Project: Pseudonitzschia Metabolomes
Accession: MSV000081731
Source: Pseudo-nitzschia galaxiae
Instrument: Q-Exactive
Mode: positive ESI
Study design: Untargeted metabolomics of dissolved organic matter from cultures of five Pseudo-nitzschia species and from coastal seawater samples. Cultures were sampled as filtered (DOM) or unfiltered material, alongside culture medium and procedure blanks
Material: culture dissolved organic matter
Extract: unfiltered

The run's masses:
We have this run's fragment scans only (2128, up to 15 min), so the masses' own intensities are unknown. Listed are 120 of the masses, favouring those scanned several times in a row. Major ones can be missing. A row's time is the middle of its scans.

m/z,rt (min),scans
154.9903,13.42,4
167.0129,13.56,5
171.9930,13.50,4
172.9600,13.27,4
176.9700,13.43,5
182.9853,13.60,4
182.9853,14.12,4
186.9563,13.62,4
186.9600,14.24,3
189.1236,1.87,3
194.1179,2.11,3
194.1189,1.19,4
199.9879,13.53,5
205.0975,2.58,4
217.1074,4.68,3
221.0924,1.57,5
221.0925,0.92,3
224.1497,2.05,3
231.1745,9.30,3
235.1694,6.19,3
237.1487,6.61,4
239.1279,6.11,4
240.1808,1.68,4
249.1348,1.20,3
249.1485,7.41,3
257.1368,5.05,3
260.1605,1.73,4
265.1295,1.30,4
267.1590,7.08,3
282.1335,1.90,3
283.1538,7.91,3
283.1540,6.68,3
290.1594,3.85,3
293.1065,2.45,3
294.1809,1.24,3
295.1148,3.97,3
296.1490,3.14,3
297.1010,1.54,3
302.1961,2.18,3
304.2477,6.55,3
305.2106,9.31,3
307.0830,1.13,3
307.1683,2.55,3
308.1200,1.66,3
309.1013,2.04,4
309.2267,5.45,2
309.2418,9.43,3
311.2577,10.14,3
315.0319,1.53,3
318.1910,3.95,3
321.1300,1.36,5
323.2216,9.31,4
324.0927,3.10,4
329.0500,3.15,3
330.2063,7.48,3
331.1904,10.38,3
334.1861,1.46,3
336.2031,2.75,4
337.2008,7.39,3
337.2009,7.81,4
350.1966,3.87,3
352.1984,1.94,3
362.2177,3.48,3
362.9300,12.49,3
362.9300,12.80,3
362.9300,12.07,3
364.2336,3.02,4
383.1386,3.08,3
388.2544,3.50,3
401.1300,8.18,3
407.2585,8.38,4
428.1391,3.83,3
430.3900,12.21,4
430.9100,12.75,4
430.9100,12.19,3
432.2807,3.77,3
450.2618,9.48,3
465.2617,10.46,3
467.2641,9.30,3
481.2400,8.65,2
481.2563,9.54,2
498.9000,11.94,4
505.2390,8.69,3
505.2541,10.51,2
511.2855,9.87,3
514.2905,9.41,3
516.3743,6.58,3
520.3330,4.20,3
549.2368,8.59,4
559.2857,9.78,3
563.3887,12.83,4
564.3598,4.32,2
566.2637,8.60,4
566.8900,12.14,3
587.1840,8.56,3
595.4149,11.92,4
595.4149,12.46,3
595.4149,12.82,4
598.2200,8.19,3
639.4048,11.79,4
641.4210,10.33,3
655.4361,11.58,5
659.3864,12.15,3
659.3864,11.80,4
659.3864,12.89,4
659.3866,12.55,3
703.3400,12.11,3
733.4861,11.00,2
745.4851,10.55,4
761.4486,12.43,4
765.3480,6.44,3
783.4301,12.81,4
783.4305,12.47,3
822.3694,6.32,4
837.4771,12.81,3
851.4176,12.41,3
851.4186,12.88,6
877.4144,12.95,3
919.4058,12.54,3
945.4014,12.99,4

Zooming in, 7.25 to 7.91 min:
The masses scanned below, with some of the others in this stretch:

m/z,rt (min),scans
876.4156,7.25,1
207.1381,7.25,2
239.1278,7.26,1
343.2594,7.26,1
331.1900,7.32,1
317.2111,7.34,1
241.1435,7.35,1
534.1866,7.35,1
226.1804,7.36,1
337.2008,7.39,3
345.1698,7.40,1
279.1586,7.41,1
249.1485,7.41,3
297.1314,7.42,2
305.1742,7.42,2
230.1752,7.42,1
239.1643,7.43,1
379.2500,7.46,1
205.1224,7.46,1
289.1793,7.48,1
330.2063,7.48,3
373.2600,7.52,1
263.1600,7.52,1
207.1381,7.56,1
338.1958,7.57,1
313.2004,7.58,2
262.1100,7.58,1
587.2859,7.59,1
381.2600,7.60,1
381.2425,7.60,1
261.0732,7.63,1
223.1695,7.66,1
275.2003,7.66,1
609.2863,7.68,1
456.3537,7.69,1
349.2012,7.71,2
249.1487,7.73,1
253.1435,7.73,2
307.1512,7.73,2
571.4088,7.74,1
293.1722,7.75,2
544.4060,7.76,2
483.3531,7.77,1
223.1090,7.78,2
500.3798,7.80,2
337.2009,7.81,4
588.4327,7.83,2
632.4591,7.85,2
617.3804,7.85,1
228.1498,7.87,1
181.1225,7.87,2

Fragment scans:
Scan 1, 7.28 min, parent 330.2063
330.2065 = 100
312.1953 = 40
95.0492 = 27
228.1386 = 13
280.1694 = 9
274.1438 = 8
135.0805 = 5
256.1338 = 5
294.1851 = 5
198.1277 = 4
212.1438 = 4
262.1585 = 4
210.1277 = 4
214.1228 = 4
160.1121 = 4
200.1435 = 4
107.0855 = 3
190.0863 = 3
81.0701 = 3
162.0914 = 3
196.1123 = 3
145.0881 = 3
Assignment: Ion formula C20H28NO3+; adduct and structure open. Estimated probability 0.99.
Annotated peaks:
  81.0701 C6H9+
  95.0492 C6H7O+
  107.0855 C8H11+
  135.0805 C9H11O+
  160.1121 C11H14N+
  162.0914 C10H12NO+
  190.0863 C11H12NO2+
  196.1123 C14H14N+
  198.1277 C14H16N+
  200.1435 C14H18N+
  210.1277 C15H16N+
  212.1438 C15H18N+
  214.1228 C14H16NO+
  228.1386 C15H18NO+
  256.1338 C16H18NO2+ (C4H10O lost)
  262.1585 C19H20N+
  274.1438 C16H20NO3+ (C4H8 lost)
  280.1694 C19H22NO+
  294.1851 C20H24NO+ (2 H2O lost)
  312.1953 C20H26NO2+ (H2O lost)
  330.2065 C20H28NO3+ (precursor)

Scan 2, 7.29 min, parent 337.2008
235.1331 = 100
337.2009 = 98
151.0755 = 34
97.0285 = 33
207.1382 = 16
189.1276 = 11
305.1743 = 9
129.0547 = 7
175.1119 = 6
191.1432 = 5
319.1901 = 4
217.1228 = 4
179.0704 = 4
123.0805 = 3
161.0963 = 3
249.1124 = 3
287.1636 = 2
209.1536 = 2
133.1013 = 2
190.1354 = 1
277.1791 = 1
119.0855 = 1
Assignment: Ion formula C19H29O5+; adduct and structure open. Estimated probability 1.00.
Annotated peaks:
  97.0285 C5H5O2+
  129.0547 C6H9O3+
  151.0755 C9H11O2+
  175.1119 C12H15O+
  189.1276 C13H17O+
  191.1432 C13H19O+
  207.1382 C13H19O2+
  235.1331 C14H19O3+
  305.1743 C18H25O4+ (CH4O lost)
  337.2009 C19H29O5+ (precursor)

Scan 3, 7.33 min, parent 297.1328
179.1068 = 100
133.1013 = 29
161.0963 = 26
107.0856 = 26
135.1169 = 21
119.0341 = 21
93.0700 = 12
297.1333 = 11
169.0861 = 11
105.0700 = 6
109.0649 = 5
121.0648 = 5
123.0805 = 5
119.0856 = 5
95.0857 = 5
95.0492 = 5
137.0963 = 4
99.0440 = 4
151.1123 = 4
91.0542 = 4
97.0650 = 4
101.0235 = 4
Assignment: Likely formula C15H20O6 ([M+H]+, ion C15H21O6+). Estimated probability 0.77.
Annotated peaks:
  93.0700 C7H9+
  95.0492 C6H7O+
  95.0857 C7H11+
  99.0440 C5H7O2+
  105.0700 C8H9+
  107.0856 C8H11+
  109.0649 C7H9O+
  119.0341 C4H7O4+
  119.0856 C9H11+
  121.0648 C8H9O+
  123.0805 C8H11O+
  133.1013 C10H13+
  135.1169 C10H15+
  137.0963 C9H13O+
  151.1123 C10H15O+
  161.0963 C11H13O+
  169.0861 C9H13O3+
  179.1068 C11H15O2+
  297.1333 C15H21O6+ (precursor)

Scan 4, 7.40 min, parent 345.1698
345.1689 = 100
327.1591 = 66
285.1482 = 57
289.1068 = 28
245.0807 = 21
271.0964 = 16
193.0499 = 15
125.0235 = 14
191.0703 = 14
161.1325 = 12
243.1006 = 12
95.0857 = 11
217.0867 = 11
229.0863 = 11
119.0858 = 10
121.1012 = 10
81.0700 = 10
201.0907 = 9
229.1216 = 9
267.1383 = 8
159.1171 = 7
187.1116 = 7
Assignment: Ion formula C20H25O5+; adduct and structure open. Estimated probability 1.00.
Annotated peaks:
  81.0700 C6H9+
  95.0857 C7H11+
  119.0858 C9H11+
  121.1012 C9H13+
  125.0235 C6H5O3+
  159.1171 C12H15+
  161.1325 C12H17+
  187.1116 C13H15O+
  191.0703 C11H11O3+
  193.0499 C10H9O4+
  201.0907 C13H13O2+
  217.0867 C13H13O3+
  229.0863 C14H13O3+
  245.0807 C14H13O4+
  267.1383 C18H19O2+ (C2H6O3 lost)
  271.0964 C16H15O4+ (C4H10O lost)
  285.1482 C18H21O3+ (C2H4O2 lost)
  289.1068 C16H17O5+ (C4H8 lost)
  327.1591 C20H23O4+ (H2O lost)
  345.1689 C20H25O5+ (precursor)

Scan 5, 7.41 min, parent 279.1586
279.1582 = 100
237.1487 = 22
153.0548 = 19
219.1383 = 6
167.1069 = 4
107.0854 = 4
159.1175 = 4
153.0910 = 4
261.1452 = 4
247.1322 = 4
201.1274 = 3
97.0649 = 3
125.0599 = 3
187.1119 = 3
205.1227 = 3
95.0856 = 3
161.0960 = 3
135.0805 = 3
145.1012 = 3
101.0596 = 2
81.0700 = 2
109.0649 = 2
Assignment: Ion formula C16H23O4+; adduct and structure open. Estimated probability 1.00.
Annotated peaks:
  81.0700 C6H9+
  95.0856 C7H11+
  97.0649 C6H9O+
  101.0596 C5H9O2+
  107.0854 C8H11+
  109.0649 C7H9O+
  125.0599 C7H9O2+
  135.0805 C9H11O+
  145.1012 C11H13+
  153.0548 C8H9O3+
  153.0910 C9H13O2+
  159.1175 C12H15+
  161.0960 C11H13O+
  167.1069 C10H15O2+
  187.1119 C13H15O+ (C3H8O3 lost)
  201.1274 C14H17O+ (C2H6O3 lost)
  205.1227 C13H17O2+ (C3H6O2 lost)
  219.1383 C14H19O2+ (C2H4O2 lost)
  237.1487 C14H21O3+ (C2H2O lost)
  279.1582 C16H23O4+ (precursor)

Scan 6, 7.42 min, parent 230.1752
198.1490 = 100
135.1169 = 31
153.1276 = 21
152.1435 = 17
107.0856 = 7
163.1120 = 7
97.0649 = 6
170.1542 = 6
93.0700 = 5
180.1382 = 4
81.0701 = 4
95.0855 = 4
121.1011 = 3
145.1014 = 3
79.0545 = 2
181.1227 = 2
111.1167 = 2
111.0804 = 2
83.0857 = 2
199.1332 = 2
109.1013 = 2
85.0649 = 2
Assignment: Likely formula C12H23NO3 ([M+H]+, ion C12H24NO3+). Estimated probability 1.00. Likely class: Fatty Acyls.
Annotated peaks:
  93.0700 C7H9+
  97.0649 C6H9O+
  107.0856 C8H11+
  135.1169 C10H15+
  152.1435 C10H18N+ (C2H6O3 lost)
  153.1276 C10H17O+ (C2H7NO2 lost)
  163.1120 C11H15O+
  170.1542 C10H20NO+ (C2H4O2 lost)
  180.1382 C11H18NO+
  198.1490 C11H20NO2+ (CH4O lost)

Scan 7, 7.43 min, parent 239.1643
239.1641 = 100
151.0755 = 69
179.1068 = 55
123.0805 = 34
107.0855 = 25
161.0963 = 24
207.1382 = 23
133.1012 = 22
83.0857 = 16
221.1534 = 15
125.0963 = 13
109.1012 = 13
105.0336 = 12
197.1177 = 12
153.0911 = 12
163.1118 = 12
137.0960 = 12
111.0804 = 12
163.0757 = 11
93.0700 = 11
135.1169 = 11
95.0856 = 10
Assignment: Ion formula C14H23O3+; adduct and structure open. Estimated probability 0.99.
Annotated peaks:
  83.0857 C6H11+
  93.0700 C7H9+
  95.0856 C7H11+
  105.0336 C7H5O+
  107.0855 C8H11+
  109.1012 C8H13+
  111.0804 C7H11O+
  123.0805 C8H11O+
  125.0963 C8H13O+
  133.1012 C10H13+
  135.1169 C10H15+
  137.0960 C9H13O+
  151.0755 C9H11O2+ (C5H12O lost)
  153.0911 C9H13O2+ (C5H10O lost)
  161.0963 C11H13O+
  163.1118 C11H15O+ (C3H8O2 lost)
  179.1068 C11H15O2+ (C3H8O lost)
  197.1177 C11H17O3+ (C3H6 lost)
  207.1382 C13H19O2+ (CH4O lost)
  221.1534 C14H21O2+ (H2O lost)
  239.1641 C14H23O3+ (precursor)

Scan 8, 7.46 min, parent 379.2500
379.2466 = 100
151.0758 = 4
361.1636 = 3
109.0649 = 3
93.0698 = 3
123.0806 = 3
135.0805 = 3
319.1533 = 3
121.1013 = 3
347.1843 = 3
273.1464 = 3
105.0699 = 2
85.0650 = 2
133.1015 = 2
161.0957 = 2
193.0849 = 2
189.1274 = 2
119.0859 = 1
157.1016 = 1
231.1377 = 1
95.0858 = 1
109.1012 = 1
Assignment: Low-mass fragments fit 157.1016 C12H13+, 151.0758 C9H11O2+, 135.0805 C9H11O+, 133.1015 C10H13+, 123.0806 C8H11O+, 121.1013 C9H13+, 119.0859 C9H11+, 109.1012 C8H13+, 109.0649 C7H9O+, 105.0699 C8H9+, 95.0858 C7H11+, 93.0698 C7H9+, 85.0650 C5H9O+. No formula scored well. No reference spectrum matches.

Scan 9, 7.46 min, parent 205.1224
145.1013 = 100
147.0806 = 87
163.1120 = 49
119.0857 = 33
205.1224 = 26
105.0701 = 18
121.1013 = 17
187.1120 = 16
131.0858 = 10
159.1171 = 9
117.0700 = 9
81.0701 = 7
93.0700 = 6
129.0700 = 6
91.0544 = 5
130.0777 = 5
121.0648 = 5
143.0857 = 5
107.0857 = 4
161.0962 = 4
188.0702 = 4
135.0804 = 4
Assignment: Ion formula C13H17O2+; adduct and structure open. Estimated probability 1.00.
Annotated peaks:
  81.0701 C6H9+
  91.0544 C7H7+
  93.0700 C7H9+
  105.0701 C8H9+
  107.0857 C8H11+ (C5H6O2 lost)
  117.0700 C9H9+ (C4H8O2 lost)
  119.0857 C9H11+ (C4H6O2 lost)
  121.0648 C8H9O+ (C5H8O lost)
  121.1013 C9H13+ (C4H4O2 lost)
  129.0700 C10H9+ (C3H8O2 lost)
  131.0858 C10H11+ (C3H6O2 lost)
  135.0804 C9H11O+ (C4H6O lost)
  143.0857 C11H11+ (C2H6O2 lost)
  145.1013 C11H13+ (C2H4O2 lost)
  147.0806 C10H11O+ (C3H6O lost)
  159.1171 C12H15+ (CH2O2 lost)
  161.0962 C11H13O+ (C2H4O lost)
  163.1120 C11H15O+ (C2H2O lost)
  187.1120 C13H15O+ (H2O lost)
  205.1224 C13H17O2+ (precursor)

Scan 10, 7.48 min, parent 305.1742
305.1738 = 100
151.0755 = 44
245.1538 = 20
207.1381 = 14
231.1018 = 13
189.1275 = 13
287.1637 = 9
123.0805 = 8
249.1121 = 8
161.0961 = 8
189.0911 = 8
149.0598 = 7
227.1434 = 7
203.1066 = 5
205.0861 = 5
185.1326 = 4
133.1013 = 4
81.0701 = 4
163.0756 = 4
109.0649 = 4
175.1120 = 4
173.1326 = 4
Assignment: Ion formula C18H25O4+; adduct and structure open. Estimated probability 0.99.
Annotated peaks:
  81.0701 C6H9+
  109.0649 C7H9O+
  123.0805 C8H11O+
  133.1013 C10H13+
  149.0598 C9H9O2+
  151.0755 C9H11O2+
  161.0961 C11H13O+
  163.0756 C10H11O2+
  173.1326 C13H17+
  175.1120 C12H15O+
  185.1326 C14H17+
  189.0911 C12H13O2+
  189.1275 C13H17O+
  203.1066 C13H15O2+
  205.0861 C12H13O3+
  207.1381 C13H19O2+ (C5H6O2 lost)
  227.1434 C16H19O+ (C2H6O3 lost)
  231.1018 C14H15O3+ (C4H10O lost)
  245.1538 C16H21O2+ (C2H4O2 lost)
  249.1121 C14H17O4+ (C4H8 lost)
  287.1637 C18H23O3+ (H2O lost)
  305.1738 C18H25O4+ (precursor)

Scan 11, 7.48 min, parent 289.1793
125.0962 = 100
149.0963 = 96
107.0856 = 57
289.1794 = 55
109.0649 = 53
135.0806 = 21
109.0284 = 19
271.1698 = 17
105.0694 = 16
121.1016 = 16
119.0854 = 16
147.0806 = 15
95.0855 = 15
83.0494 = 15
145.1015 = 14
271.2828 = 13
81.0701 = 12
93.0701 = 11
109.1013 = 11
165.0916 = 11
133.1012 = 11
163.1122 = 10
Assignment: Ion formula C18H25O3+; adduct and structure open. Estimated probability 1.00.
Annotated peaks:
  81.0701 C6H9+
  83.0494 C5H7O+
  93.0701 C7H9+
  95.0855 C7H11+
  105.0694 C8H9+
  107.0856 C8H11+
  109.0284 C6H5O2+
  109.0649 C7H9O+
  109.1013 C8H13+
  119.0854 C9H11+
  121.1016 C9H13+
  125.0962 C8H13O+
  133.1012 C10H13+
  135.0806 C9H11O+
  145.1015 C11H13+
  147.0806 C10H11O+
  149.0963 C10H13O+
  163.1122 C11H15O+
  165.0916 C10H13O2+
  271.1698 C18H23O2+ (H2O lost)
  289.1794 C18H25O3+ (precursor)

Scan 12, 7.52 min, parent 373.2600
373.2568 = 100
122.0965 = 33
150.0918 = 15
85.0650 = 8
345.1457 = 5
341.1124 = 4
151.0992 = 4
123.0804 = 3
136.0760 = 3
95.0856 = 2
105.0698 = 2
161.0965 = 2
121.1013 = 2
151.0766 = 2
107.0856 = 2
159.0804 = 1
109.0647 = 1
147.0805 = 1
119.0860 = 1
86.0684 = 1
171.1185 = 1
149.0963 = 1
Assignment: Low-mass fragments fit 150.0918 C9H12NO+, 136.0760 C8H10NO+, 123.0804 C8H11O+, 122.0965 C8H12N+, 105.0698 C8H9+, 95.0856 C7H11+, 85.0650 C5H9O+. Formula candidates: C21H33N4O2+, score 0.32. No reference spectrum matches.

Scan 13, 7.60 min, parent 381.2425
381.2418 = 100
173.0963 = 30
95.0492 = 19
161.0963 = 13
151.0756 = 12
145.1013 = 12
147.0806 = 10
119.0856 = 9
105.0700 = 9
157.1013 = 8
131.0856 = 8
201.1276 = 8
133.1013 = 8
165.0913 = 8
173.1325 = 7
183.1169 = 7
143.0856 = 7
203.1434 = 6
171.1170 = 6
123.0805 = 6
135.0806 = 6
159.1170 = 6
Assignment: Ion formula C25H33O3+; adduct and structure open. Estimated probability 0.96.
Annotated peaks:
  95.0492 C6H7O+
  105.0700 C8H9+
  119.0856 C9H11+
  123.0805 C8H11O+
  131.0856 C10H11+
  133.1013 C10H13+
  135.0806 C9H11O+
  143.0856 C11H11+
  145.1013 C11H13+
  147.0806 C10H11O+
  151.0756 C9H11O2+
  157.1013 C12H13+
  159.1170 C12H15+
  161.0963 C11H13O+
  165.0913 C10H13O2+
  171.1170 C13H15+
  173.0963 C12H13O+
  173.1325 C13H17+
  183.1169 C14H15+
  201.1276 C14H17O+
  203.1434 C14H19O+
  381.2418 C25H33O3+ (precursor)

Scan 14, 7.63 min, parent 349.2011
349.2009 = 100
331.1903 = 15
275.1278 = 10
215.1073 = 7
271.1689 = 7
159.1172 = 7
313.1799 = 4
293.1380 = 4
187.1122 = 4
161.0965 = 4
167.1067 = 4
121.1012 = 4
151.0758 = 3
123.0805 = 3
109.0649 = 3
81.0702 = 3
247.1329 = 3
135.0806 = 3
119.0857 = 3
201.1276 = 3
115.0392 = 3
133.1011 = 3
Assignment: Ion formula C20H29O5+; adduct and structure open. Estimated probability 0.99.
Annotated peaks:
  81.0702 C6H9+
  109.0649 C7H9O+
  115.0392 C5H7O3+
  119.0857 C9H11+
  121.1012 C9H13+
  123.0805 C8H11O+
  133.1011 C10H13+
  135.0806 C9H11O+
  151.0758 C9H11O2+
  159.1172 C12H15+
  161.0965 C11H13O+
  167.1067 C10H15O2+
  187.1122 C13H15O+
  201.1276 C14H17O+
  215.1073 C14H15O2+
  247.1329 C15H19O3+
  271.1689 C18H23O2+ (C2H6O3 lost)
  275.1278 C16H19O4+ (C4H10O lost)
  293.1380 C16H21O5+ (C4H8 lost)
  313.1799 C20H25O3+ (2 H2O lost)
  331.1903 C20H27O4+ (H2O lost)
  349.2009 C20H29O5+ (precursor)

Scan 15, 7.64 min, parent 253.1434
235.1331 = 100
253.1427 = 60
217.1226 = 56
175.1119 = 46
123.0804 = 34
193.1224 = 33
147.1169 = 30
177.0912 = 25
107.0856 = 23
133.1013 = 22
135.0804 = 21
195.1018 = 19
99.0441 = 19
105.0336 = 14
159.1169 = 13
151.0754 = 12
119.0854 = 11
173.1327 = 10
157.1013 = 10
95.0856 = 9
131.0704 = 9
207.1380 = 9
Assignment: Likely formula C14H20O4 ([M+H]+, ion C14H21O4+). Estimated probability 0.83.
Annotated peaks:
  95.0856 C7H11+
  99.0441 C5H7O2+
  105.0336 C7H5O+
  107.0856 C8H11+
  119.0854 C9H11+
  123.0804 C8H11O+
  131.0704 C6H11O3+
  133.1013 C10H13+
  135.0804 C9H11O+
  147.1169 C11H15+
  151.0754 C9H11O2+
  157.1013 C12H13+
  159.1169 C12H15+ (C2H6O4 lost)
  173.1327 C13H17+ (CH4O4 lost)
  175.1119 C12H15O+ (C2H6O3 lost)
  177.0912 C11H13O2+ (C3H8O2 lost)
  193.1224 C12H17O2+ (C2H4O2 lost)
  195.1018 C11H15O3+ (C3H6O lost)
  207.1380 C13H19O2+ (CH2O2 lost)
  217.1226 C14H17O2+ (2 H2O lost)
  235.1331 C14H19O3+ (H2O lost)
  253.1427 C14H21O4+ (precursor)

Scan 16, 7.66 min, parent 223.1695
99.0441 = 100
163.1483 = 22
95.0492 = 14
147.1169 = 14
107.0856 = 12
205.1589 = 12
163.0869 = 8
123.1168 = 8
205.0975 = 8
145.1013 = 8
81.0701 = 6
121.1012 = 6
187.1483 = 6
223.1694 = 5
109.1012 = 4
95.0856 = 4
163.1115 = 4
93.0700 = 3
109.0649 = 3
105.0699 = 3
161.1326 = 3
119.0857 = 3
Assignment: Ion formula C14H23O2+; adduct and structure open. Estimated probability 1.00.
Annotated peaks:
  81.0701 C6H9+
  95.0492 C6H7O+
  99.0441 C5H7O2+
  107.0856 C8H11+
  109.1012 C8H13+
  121.1012 C9H13+
  123.1168 C9H15+
  145.1013 C11H13+
  147.1169 C11H15+ (C3H8O2 lost)
  163.1483 C12H19+ (C2H4O2 lost)
  187.1483 C14H19+ (2 H2O lost)
  205.1589 C14H21O+ (H2O lost)
  223.1694 C14H23O2+ (precursor)

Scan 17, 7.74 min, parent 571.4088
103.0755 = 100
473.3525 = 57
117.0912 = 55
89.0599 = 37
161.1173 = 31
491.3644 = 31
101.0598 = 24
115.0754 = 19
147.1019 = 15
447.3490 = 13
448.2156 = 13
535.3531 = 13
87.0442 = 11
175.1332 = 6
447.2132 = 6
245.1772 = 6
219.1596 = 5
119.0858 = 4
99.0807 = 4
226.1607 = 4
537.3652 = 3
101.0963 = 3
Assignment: Low-mass fragments fit 161.1173 C8H17O3+, 147.1019 C7H15O3+, 117.0912 C6H13O2+, 115.0754 C6H11O2+, 103.0755 C5H11O2+, 101.0598 C5H9O2+, 89.0599 C4H9O2+, 87.0442 C4H7O2+. Often a marker: 89.0599 (polyethylene glycol unit); isomers are possible. No formula scored well. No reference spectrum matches.

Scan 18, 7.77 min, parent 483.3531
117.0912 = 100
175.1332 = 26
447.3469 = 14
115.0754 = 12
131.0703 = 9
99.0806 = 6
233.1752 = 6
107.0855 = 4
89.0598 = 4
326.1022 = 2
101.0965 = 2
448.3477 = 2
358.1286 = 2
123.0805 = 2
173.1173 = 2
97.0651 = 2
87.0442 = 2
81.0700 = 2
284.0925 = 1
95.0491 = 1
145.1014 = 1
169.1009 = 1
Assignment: [M+H]+ of C24H50O9; best candidate, uncertain: PPG (8), CC(O)COC(C)COC(C)COC(C)COC(C)COC(C)COC(C)COC(C)CO. Estimated probability 0.61.
Chance of each structure for C24H50O9 [M+H]+:
  PPG (8), CC(O)COC(C)COC(C)COC(C)COC(C)COC(C)COC(C)COC(C)CO 0.61
  CC(O)COC(C)COC(C)COC(C)COCC(C)OCC(C)OCC(C)OCC(C)O 0.06
  OCCCOCCCOCCCOCCCOCCCOCCCOCCCOCCCO 0.06
  none of these 0.27
Annotated peaks:
  99.0806 C6H11O+
  107.0855 C8H11+
  115.0754 C6H11O2+
  117.0912 C6H13O2+
  131.0703 C6H11O3+
  175.1332 C9H19O3+
  233.1752 C12H25O4+

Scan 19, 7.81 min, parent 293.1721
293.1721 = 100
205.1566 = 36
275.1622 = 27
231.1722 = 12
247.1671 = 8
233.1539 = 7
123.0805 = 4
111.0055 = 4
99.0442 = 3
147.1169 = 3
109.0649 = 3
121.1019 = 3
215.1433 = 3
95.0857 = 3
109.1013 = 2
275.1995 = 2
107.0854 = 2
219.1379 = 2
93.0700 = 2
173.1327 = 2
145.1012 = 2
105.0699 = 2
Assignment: Likely formula C15H26O4 ([M+Na]+, ion C15H26NaO4+). Estimated probability 0.79.
Annotated peaks:
  93.0700 C7H9+
  95.0857 C7H11+
  99.0442 C5H7O2+
  105.0699 C8H9+
  107.0854 C8H11+
  109.0649 C7H9O+
  109.1013 C8H13+
  111.0055 C3H4NaO3+
  121.1019 C9H13+
  123.0805 C8H11O+
  145.1012 C11H13+
  147.1169 C11H15+
  173.1327 C13H17+
  205.1566 C12H22NaO+ (C3H4O3 lost)
  215.1433 C15H19O+
  219.1379 C14H19O2+
  231.1722 C14H24NaO+ (CH2O3 lost)
  233.1539 C15H21O2+
  247.1671 C14H24NaO2+ (CH2O2 lost)
  275.1622 C15H24NaO3+ (H2O lost)
  293.1721 C15H26NaO4+ (precursor)

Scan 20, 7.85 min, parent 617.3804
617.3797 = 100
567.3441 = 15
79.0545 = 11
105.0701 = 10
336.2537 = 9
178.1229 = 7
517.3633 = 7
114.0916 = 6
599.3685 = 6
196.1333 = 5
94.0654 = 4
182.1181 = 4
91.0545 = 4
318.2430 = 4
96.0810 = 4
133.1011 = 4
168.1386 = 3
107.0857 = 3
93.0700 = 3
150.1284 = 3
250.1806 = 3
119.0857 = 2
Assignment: Formula candidates: C34H53N2O8+, score 0.83. If right, neutral C34H52N2O8, [M+H]+. Assuming C34H53N2O8+: fragments: 599.3685 C34H51N2O7+, 567.3441 C33H47N2O6+, 517.3633 C30H49N2O5+, 336.2537 C20H34NO3+, 318.2430 C20H32NO2+, 250.1806 C15H24NO2+, 196.1333 C11H18NO2+, 182.1181 C10H16NO2+, 178.1229 C11H16NO+, 168.1386 C10H18NO+, 150.1284 C10H16N+, 133.1011 C10H13+, 119.0857 C9H11+, 114.0916 C6H12NO+, 107.0857 C8H11+, 105.0701 C8H9+, 96.0810 C6H10N+, 94.0654 C6H8N+, 93.0700 C7H9+, 91.0545 C7H7+, 79.0545 C6H7+. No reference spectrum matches.

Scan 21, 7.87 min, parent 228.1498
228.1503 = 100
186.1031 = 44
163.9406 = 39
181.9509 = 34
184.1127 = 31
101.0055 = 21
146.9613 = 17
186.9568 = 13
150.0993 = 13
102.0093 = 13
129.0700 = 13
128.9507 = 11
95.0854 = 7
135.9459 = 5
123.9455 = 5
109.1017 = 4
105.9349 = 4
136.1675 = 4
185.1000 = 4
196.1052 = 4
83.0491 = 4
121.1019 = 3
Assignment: Best ion formula, uncertain: C14H18N3+. A better scan would help confirm this.

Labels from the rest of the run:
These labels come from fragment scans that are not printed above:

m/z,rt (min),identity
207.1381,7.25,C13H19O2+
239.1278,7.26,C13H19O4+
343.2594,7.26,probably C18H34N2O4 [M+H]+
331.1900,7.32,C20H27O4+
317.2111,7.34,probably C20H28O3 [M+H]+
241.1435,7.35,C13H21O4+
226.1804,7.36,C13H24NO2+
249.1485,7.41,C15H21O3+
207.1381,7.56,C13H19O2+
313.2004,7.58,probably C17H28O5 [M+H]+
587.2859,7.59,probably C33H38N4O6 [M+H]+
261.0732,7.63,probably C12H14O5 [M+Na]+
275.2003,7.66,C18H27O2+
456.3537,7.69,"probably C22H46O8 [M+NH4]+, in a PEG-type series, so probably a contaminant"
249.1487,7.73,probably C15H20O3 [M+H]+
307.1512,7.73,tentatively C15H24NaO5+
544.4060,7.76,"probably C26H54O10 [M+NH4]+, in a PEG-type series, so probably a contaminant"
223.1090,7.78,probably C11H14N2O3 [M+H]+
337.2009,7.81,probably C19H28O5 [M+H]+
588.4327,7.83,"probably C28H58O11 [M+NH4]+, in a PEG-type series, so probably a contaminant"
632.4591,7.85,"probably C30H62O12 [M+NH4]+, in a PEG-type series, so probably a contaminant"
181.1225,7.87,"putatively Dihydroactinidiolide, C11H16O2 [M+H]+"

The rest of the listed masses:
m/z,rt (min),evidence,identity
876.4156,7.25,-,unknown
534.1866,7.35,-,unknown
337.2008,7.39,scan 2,C19H29O5+
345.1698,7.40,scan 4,C20H25O5+
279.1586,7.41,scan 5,C16H23O4+
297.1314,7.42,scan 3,probably C15H20O6 [M+H]+
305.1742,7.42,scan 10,C18H25O4+
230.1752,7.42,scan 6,probably C12H23NO3 [M+H]+
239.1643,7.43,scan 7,C14H23O3+
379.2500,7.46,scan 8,unknown
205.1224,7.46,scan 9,C13H17O2+
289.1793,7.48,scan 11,C18H25O3+
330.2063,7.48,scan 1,C20H28NO3+
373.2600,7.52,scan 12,unknown
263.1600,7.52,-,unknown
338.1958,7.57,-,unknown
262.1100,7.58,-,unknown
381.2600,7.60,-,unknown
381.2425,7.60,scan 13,C25H33O3+
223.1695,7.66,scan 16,C14H23O2+
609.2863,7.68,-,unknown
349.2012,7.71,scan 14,C20H29O5+
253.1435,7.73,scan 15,probably C14H20O4 [M+H]+
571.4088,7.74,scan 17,unknown
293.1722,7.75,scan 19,probably C15H26O4 [M+Na]+
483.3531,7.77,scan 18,"tentatively PPG (8), C24H50O9 [M+H]+, usually a lab contaminant"
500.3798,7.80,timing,"probably [M+NH4]+ of the molecule that gives 483.3531 (tentatively PPG (8)), usually a lab contaminant"
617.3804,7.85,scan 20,unknown
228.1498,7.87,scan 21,tentatively C14H18N3+

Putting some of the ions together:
- At 7.77 min, 2 masses probably come from one molecule, tentatively PPG (8) (C24H50O9), usually a lab contaminant: 483.3531 [M+H]+ and 500.3798 [M+NH4]+.